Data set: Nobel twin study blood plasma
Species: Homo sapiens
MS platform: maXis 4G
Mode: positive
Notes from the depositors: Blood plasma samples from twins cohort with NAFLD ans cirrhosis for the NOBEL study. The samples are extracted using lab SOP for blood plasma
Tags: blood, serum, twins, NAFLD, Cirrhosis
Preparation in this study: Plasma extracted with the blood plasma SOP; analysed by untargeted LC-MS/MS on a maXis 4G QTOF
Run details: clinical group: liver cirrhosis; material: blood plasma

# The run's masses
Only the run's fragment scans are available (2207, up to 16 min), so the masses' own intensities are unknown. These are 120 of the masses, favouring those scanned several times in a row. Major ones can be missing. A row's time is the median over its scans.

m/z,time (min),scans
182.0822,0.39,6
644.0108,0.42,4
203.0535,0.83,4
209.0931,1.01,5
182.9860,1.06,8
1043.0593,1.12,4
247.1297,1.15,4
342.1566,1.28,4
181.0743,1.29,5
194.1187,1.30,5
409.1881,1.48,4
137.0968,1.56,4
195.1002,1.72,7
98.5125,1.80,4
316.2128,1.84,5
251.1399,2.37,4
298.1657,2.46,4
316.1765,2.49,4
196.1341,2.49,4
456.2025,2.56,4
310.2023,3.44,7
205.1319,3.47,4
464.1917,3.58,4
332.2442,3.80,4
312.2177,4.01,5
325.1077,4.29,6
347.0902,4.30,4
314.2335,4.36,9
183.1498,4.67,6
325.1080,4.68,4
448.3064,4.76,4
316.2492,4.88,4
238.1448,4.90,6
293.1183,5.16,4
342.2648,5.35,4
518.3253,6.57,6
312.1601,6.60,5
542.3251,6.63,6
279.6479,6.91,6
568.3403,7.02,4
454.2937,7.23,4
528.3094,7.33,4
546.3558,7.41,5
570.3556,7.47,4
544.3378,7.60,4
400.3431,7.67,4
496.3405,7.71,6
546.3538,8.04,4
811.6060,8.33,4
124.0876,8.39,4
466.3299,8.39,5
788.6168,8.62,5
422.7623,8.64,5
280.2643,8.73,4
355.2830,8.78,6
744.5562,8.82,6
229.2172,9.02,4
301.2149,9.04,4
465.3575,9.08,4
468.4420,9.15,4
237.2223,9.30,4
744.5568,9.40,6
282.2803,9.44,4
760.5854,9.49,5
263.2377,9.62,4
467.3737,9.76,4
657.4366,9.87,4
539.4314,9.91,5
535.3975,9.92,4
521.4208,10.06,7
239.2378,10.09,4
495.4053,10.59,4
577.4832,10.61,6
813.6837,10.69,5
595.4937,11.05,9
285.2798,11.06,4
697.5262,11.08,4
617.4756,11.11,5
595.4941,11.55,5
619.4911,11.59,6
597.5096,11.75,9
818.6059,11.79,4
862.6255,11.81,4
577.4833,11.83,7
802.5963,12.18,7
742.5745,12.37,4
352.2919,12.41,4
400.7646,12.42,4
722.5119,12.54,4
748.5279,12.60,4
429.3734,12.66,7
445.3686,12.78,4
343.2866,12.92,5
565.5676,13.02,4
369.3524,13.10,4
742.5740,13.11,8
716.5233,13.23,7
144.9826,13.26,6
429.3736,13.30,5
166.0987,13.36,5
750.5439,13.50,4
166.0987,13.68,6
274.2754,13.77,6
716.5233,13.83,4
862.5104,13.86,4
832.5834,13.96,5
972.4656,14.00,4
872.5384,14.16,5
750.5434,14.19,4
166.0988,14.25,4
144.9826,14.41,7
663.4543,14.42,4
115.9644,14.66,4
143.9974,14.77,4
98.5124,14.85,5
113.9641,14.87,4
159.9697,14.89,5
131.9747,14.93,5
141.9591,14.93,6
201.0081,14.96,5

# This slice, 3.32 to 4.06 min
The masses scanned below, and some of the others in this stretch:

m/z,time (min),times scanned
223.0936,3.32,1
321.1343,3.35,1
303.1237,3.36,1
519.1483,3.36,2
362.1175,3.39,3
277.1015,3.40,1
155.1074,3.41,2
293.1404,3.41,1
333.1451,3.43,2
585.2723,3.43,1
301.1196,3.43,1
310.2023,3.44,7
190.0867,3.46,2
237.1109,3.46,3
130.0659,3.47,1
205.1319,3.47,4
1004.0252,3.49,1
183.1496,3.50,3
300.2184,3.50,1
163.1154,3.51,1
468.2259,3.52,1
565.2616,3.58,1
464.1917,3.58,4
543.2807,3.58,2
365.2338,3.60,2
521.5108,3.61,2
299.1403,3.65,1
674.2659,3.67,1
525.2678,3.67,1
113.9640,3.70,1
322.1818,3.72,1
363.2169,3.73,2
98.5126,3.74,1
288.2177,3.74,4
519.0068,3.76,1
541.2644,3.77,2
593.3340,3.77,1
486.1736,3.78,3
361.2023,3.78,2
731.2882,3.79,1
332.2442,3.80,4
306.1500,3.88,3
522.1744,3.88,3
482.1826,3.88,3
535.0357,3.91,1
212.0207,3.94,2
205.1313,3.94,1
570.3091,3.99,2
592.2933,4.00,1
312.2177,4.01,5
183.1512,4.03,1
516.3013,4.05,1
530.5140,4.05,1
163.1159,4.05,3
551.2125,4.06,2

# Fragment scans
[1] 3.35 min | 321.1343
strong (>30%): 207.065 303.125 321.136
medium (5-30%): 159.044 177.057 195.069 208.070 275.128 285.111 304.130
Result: mycophenolic acid, C17H20O6, [M+H]+, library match (level 2). SMILES COc1c(C)c2c(c(O)c1CC=C(C)CCC(=O)O)C(=O)OC2.
Fragment ions:
  m/z 159.044 C10H7O2+
  m/z 207.065 C11H11O4+ (*Cc1c(O)c2c(c(C)c1OC)COC2=O)
  m/z 275.128 C16H19O4+
  m/z 285.111 C17H17O4+
  m/z 303.125 C17H19O5+
  m/z 321.136 C17H21O6+ (precursor)

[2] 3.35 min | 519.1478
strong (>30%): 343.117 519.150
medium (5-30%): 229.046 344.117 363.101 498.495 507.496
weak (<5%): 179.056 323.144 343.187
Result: Likely formula C23H28O12 ([M+Na]+, ion C23H28NaO12+).
Fragment ions:
  m/z 229.046 C11H10NaO4+
  m/z 343.117 C17H20NaO6+
  m/z 519.150 C23H28NaO12+ (precursor)
Possible structures for C23H28O12 [M+Na]+ (probability):
  mycophenolic acid acyl glucuronide, COc1c(C)c2c(c(O)c1CC=C(C)CCC(=O)OC1OC(C(=O)O)C(O)C(O)C1O)C(=O)OC2 46%
  mycophenolic acid glucuronide, COc1c(C)c2c(c(OC3OC(C(=O)O)C(O)C(O)C3O)c1CC=C(C)CCC(=O)O)C(=O)OC2 9%
  none of these 45%

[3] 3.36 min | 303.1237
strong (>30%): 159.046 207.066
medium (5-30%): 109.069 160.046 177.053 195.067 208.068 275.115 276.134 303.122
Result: Comes out with scan 1, and the two masses fit one molecule, C17H20O6, as [M+H]+ there and [M+H-H2O]+ here. So this ion is probably C17H19O5+.
Fragment ions:
  m/z 159.046 C10H7O2+
  m/z 195.067 C10H11O4+
  m/z 207.066 C11H11O4+
  m/z 303.122 C17H19O5+ (precursor)

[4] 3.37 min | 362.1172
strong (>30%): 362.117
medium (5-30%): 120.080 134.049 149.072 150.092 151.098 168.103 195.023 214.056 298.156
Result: [M+H]+ of C17H19N3O4S; best candidate, uncertain: Omeprazole sulfone, COc1ccc2nc(S(=O)(=O)Cc3ncc(C)c(OC)c3C)[nH]c2c1. Likely class: Benzimidazoles.
Fragment ions:
  m/z 120.080 C8H10N+
  m/z 149.072 C8H9N2O+
  m/z 150.092 C9H12NO+
  m/z 168.103 C9H14NO2+
  m/z 298.156 C17H20N3O2+
  m/z 362.117 C17H20N3O4S+ (precursor)
Possible structures for C17H19N3O4S [M+H]+ (probability):
  Omeprazole sulfone, COc1ccc2nc(S(=O)(=O)Cc3ncc(C)c(OC)c3C)[nH]c2c1 65%
  none of these 35%

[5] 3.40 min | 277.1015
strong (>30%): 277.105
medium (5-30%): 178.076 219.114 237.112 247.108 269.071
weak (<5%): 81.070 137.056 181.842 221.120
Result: No annotation.

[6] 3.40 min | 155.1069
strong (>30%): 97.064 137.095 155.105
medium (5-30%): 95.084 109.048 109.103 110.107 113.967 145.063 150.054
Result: Neutral losses: H2O to 137.095.

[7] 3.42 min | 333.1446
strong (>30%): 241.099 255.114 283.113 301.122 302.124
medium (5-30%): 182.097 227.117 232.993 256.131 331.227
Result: Composition C17H21N2O5+; not identified further. This scan alone may not settle the call.

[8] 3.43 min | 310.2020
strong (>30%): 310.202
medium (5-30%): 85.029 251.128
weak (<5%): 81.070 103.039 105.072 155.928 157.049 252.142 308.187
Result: Level 3: CAR 10:3 | C17H27NO4 | [M+H]+.
Fragment ions:
  m/z 81.070 C6H9+
  m/z 85.029 C4H5O2+
  m/z 103.039 C4H7O3+
  m/z 157.049 C7H9O4+
  m/z 251.128 C14H19O4+
  m/z 310.202 C17H28NO4+ (precursor)

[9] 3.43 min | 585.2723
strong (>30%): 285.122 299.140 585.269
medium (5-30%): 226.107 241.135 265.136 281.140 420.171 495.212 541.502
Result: Tentative composition C33H37N4O6+. Likely class: Tetrapyrroles and derivatives.
Fragment ions:
  m/z 226.107 C11H16NO4+
  m/z 241.135 C15H17N2O+
  m/z 265.136 C17H17N2O+
  m/z 299.140 C17H19N2O3+
  m/z 420.171 C27H22N3O2+
  m/z 585.269 C33H37N4O6+ (precursor)
Possible structures for C33H36N4O6 [M+H]+ (probability):
  C=CC1=C(C)C(=O)NC1=Cc1[nH]c(Cc2[nH]c(C=C3NC(=O)C(C)=C3C=C)c(C)c2CCC(=O)O)c(CCC(=O)O)c1C 14%
  C=CC1=CC(=CC2=NC(=Cc3[nH]c(C=C4NC(=O)C(C)C4=CC)c(C)c3CCC(=O)O)C(CCC(=O)CO)=C2C)NC1=O 5%
  Lumirubin, C=CC1=C(C)C(=Cc2[nH]c(CC3=C(CCC(=O)O)C4(C)CC=C5C(=CC4=N3)NC(=O)C5C)c(CCC(=O)O)c2C)NC1=O 4%
  none of these 77%

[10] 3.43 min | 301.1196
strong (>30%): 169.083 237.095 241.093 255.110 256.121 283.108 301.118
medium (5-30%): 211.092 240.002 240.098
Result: Likely formula C16H16N2O4 ([M+H]+, ion C16H17N2O4+). Some main peaks are unassigned, so the spectrum may be mixed.

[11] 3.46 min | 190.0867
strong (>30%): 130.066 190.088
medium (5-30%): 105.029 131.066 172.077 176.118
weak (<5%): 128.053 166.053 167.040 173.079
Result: Likely formula C11H11NO2 ([M+H]+, ion C11H12NO2+).
Fragment ions:
  m/z 130.066 C9H8N+
  m/z 172.077 C11H10NO+
  m/z 190.088 C11H12NO2+ (precursor)
Possible structures for C11H11NO2 [M+H]+ (probability):
  Indole-3-propionic acid, O=C(O)CCc1c[nH]c2ccccc12 33%
  none of these 67%

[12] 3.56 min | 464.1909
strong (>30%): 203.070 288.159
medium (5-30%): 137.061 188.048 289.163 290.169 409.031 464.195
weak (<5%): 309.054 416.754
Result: Likely formula C23H29NO9 ([M+H]+, ion C23H30NO9+). Likely class: Organooxygen compounds.
Fragment ions:
  m/z 137.061 C8H9O2+
  m/z 203.070 C12H11O3+
  m/z 288.159 C17H22NO3+
  m/z 464.195 C23H30NO9+ (precursor)
Possible structures for C23H29NO9 [M+H]+ (probability):
  COc1cc(C=CC=CC(=O)N2CCCCC2)ccc1OC1OC(C(=O)O)C(O)C(O)C1O (in silico) 20%
  none of these 80%

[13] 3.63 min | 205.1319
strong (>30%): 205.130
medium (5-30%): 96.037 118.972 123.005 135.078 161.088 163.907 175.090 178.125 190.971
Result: Tentative composition C10H18N2NaO+. This scan alone may not settle the call. Some main peaks are unassigned, so the spectrum may be mixed.

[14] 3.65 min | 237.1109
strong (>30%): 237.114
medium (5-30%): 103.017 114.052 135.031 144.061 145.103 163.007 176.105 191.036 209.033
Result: Composition C13H17O4+; not identified further. This scan alone may not settle the call. Some main peaks are unassigned, so the spectrum may be mixed.

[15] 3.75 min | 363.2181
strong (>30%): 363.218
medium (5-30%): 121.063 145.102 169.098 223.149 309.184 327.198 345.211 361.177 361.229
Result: Likely formula C21H30O5 ([M+H]+, ion C21H31O5+).

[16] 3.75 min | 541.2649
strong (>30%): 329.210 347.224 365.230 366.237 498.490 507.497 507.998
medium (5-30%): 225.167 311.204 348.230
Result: Likely formula C27H40O11 ([M+H]+, ion C27H41O11+). Some main peaks are unassigned, so the spectrum may be mixed.

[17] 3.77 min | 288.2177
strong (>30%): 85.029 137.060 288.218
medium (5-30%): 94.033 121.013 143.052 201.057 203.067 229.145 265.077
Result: Tentative composition C15H30NO4+.

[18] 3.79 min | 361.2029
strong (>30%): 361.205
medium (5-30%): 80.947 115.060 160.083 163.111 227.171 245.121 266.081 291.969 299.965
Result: Tentative composition C21H29O5+. Some main peaks are unassigned, so the spectrum may be mixed.

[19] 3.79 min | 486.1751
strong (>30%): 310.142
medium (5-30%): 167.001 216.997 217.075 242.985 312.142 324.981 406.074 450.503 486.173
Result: Tentative composition C23H29NNaO9+. This ion alone may not settle the call.
Fragment ions:
  m/z 310.142 C17H21NNaO3+
  m/z 312.142 C13H23NNaO6+
  m/z 486.173 C23H29NNaO9+ (precursor)

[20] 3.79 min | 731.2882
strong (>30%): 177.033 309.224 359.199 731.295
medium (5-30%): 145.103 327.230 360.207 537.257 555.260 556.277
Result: Neutral losses: C6H8O6 to 555.260.

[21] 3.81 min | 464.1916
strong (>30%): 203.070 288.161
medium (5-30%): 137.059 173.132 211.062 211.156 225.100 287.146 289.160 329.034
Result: Tentative composition C23H30NO9+. This scan alone may not settle the call.

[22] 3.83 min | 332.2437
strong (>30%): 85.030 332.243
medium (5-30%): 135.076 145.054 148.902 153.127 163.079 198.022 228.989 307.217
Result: Tentative composition C17H34NO5+.

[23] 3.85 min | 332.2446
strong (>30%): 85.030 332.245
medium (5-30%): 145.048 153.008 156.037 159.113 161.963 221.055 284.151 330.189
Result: Tentative composition C17H34NO5+. This scan alone may not settle the call.

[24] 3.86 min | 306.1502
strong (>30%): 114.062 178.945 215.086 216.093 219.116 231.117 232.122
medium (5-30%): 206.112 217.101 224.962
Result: Neutral losses: C2H5NO2 to 231.117, C3H9NO2 to 215.086. Formula candidates: C20H20NO2+, score 0.89. If right, neutral C20H19NO2, [M+H]+. Under C20H20NO2+: assigned product ions: 231.117 C18H15+, 219.116 C17H15+, 217.101 C17H13+, 215.086 C17H11+.

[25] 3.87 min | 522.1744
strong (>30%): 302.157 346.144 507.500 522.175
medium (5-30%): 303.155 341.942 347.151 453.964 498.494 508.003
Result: Tentative composition C26H29NNaO9+.

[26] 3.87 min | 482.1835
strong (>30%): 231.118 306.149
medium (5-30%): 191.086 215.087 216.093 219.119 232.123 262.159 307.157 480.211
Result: Neutral losses: C6H8O6 to 306.149.

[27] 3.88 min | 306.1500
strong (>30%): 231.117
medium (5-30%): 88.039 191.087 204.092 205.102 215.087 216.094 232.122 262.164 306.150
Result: Neutral losses: C2H5NO2 to 231.117, C3H9NO2 to 215.087. Formula candidates: C20H20NO2+, score 0.72. If right, neutral C20H19NO2, [M+H]+. Under C20H20NO2+: assigned ions: 231.117 C18H15+, 215.087 C17H11+, 205.102 C16H13+, 191.087 C15H11+, 88.039 C3H6NO2+.

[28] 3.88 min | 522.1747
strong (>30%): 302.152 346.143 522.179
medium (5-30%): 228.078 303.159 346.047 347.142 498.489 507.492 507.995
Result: Neutral losses: C6H8O6 to 346.143. Formula candidates: C26H29NNaO9+, score 0.19.

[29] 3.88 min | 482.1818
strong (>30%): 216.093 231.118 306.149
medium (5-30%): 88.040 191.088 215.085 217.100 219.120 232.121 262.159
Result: Tentative composition C26H28NO8+. This ion alone may not settle the call.
Fragment ions:
  m/z 88.040 C3H6NO2+
  m/z 215.085 C17H11+
  m/z 231.118 C18H15+
  m/z 262.159 C19H20N+
  m/z 306.149 C20H20NO2+

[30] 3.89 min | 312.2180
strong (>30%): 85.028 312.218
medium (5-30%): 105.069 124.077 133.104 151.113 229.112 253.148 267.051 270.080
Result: Likely formula C17H29NO4 ([M+H]+, ion C17H30NO4+).
Fragment ions:
  m/z 85.028 C4H5O2+
  m/z 105.069 C8H9+
  m/z 124.077 C7H10NO+
  m/z 151.113 C10H15O+
  m/z 312.218 C17H30NO4+ (precursor)

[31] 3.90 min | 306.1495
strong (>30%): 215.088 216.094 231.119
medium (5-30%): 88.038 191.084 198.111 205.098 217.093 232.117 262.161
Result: Tentative composition C20H20NO2+.
Fragment ions:
  m/z 215.088 C17H11+
  m/z 231.119 C18H15+
  m/z 262.161 C19H20N+

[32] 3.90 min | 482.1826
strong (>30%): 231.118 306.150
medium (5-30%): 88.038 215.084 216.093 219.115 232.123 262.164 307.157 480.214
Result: Tentative composition C26H28NO8+. This ion alone may not settle the call.
Fragment ions:
  m/z 231.118 C18H15+
  m/z 306.150 C20H20NO2+

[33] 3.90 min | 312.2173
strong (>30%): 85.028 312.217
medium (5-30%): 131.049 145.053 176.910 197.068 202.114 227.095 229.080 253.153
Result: Tentative composition C17H30NO4+.

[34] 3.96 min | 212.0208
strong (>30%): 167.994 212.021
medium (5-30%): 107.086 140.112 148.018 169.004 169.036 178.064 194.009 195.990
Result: Likely 2-(1,3-benzothiazol-2-ylsulfanyl)ethanol, OCCSc1nc2ccccc2s1 (C9H9NOS2, [M+H]+). Likely class: Benzothiazoles. This scan alone may not settle the call.
Fragment ions:
  m/z 167.994 C7H6NS2+
  m/z 194.009 C9H8NS2+
  m/z 195.990 C8H6NOS2+
  m/z 212.021 C9H10NOS2+ (precursor)
Possible structures for C9H9NOS2 [M+H]+ (probability):
  2-(1,3-benzothiazol-2-ylsulfanyl)ethanol, OCCSc1nc2ccccc2s1 74%
  none of these 26%

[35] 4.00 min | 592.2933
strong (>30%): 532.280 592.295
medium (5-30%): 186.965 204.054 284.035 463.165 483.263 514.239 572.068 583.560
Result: Likely formula C29H47NO8S ([M+Na]+, ion C29H47NNaO8S+). This ion alone may not settle the call.

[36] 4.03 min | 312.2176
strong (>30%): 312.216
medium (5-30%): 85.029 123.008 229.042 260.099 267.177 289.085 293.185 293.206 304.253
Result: Tentative composition C17H30NO4+.

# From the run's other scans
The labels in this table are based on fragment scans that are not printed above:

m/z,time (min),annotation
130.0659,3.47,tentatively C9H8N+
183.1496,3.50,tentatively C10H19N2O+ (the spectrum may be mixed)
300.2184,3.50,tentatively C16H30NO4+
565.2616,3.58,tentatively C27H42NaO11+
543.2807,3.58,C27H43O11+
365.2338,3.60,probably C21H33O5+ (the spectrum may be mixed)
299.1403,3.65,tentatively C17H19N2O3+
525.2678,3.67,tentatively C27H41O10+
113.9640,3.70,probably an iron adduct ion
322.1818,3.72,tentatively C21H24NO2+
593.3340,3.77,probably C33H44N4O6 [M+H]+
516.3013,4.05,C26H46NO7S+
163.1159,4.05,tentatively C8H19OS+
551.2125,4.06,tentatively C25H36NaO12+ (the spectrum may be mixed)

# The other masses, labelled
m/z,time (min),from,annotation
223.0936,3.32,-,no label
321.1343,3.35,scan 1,"putatively mycophenolic acid, C17H20O6 [M+H]+"
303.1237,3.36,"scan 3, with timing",probably [M+H-H2O]+ of the molecule that gives 321.1343 (putatively mycophenolic acid)
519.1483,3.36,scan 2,probably C23H28O12 [M+Na]+
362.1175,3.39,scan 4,"tentatively Omeprazole sulfone, C17H19N3O4S [M+H]+"
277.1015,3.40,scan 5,no label
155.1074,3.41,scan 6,no label
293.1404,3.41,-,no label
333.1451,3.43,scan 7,probably C17H21N2O5+
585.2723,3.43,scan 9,tentatively C33H37N4O6+
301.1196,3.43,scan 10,probably C16H16N2O4 [M+H]+ (the spectrum may be mixed)
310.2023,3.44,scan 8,"CAR 10:3, C17H27NO4 [M+H]+"
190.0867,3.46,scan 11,probably C11H11NO2 [M+H]+
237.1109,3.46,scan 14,probably C13H17O4+ (the spectrum may be mixed)
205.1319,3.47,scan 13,tentatively C10H18N2NaO+ (the spectrum may be mixed)
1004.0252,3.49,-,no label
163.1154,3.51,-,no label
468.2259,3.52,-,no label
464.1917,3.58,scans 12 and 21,probably C23H29NO9 [M+H]+
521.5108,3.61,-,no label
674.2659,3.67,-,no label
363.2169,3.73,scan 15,probably C21H30O5 [M+H]+
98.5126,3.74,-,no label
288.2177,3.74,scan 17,tentatively C15H30NO4+
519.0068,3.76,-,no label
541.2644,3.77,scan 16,probably C27H40O11 [M+H]+ (the spectrum may be mixed)
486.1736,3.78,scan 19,tentatively C23H29NNaO9+
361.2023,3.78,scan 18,tentatively C21H29O5+ (the spectrum may be mixed)
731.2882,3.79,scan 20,no label
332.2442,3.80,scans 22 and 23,tentatively C17H34NO5+
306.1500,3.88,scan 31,tentatively C20H20NO2+
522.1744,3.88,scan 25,tentatively C26H29NNaO9+
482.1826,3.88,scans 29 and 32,tentatively C26H28NO8+
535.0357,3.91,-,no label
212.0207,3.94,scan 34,"likely 2-(1,3-benzothiazol-2-ylsulfanyl)ethanol, C9H9NOS2 [M+H]+, usually a lab contaminant"
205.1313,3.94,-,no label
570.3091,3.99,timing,probably [M+H]+ of the molecule that gives 592.2933 (C29H47NO8S)
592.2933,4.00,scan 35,probably C29H47NO8S [M+Na]+
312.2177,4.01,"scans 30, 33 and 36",probably C17H29NO4 [M+H]+
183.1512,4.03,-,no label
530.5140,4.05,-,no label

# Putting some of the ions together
- At 3.35 min, 2 masses probably come from one molecule, putatively mycophenolic acid (C17H20O6): 321.1343 [M+H]+ and 303.1237 [M+H-H2O]+.
- At 4.00 min, 2 masses probably come from one molecule, C29H47NO8S: 592.2933 [M+Na]+ and 570.3091 [M+H]+.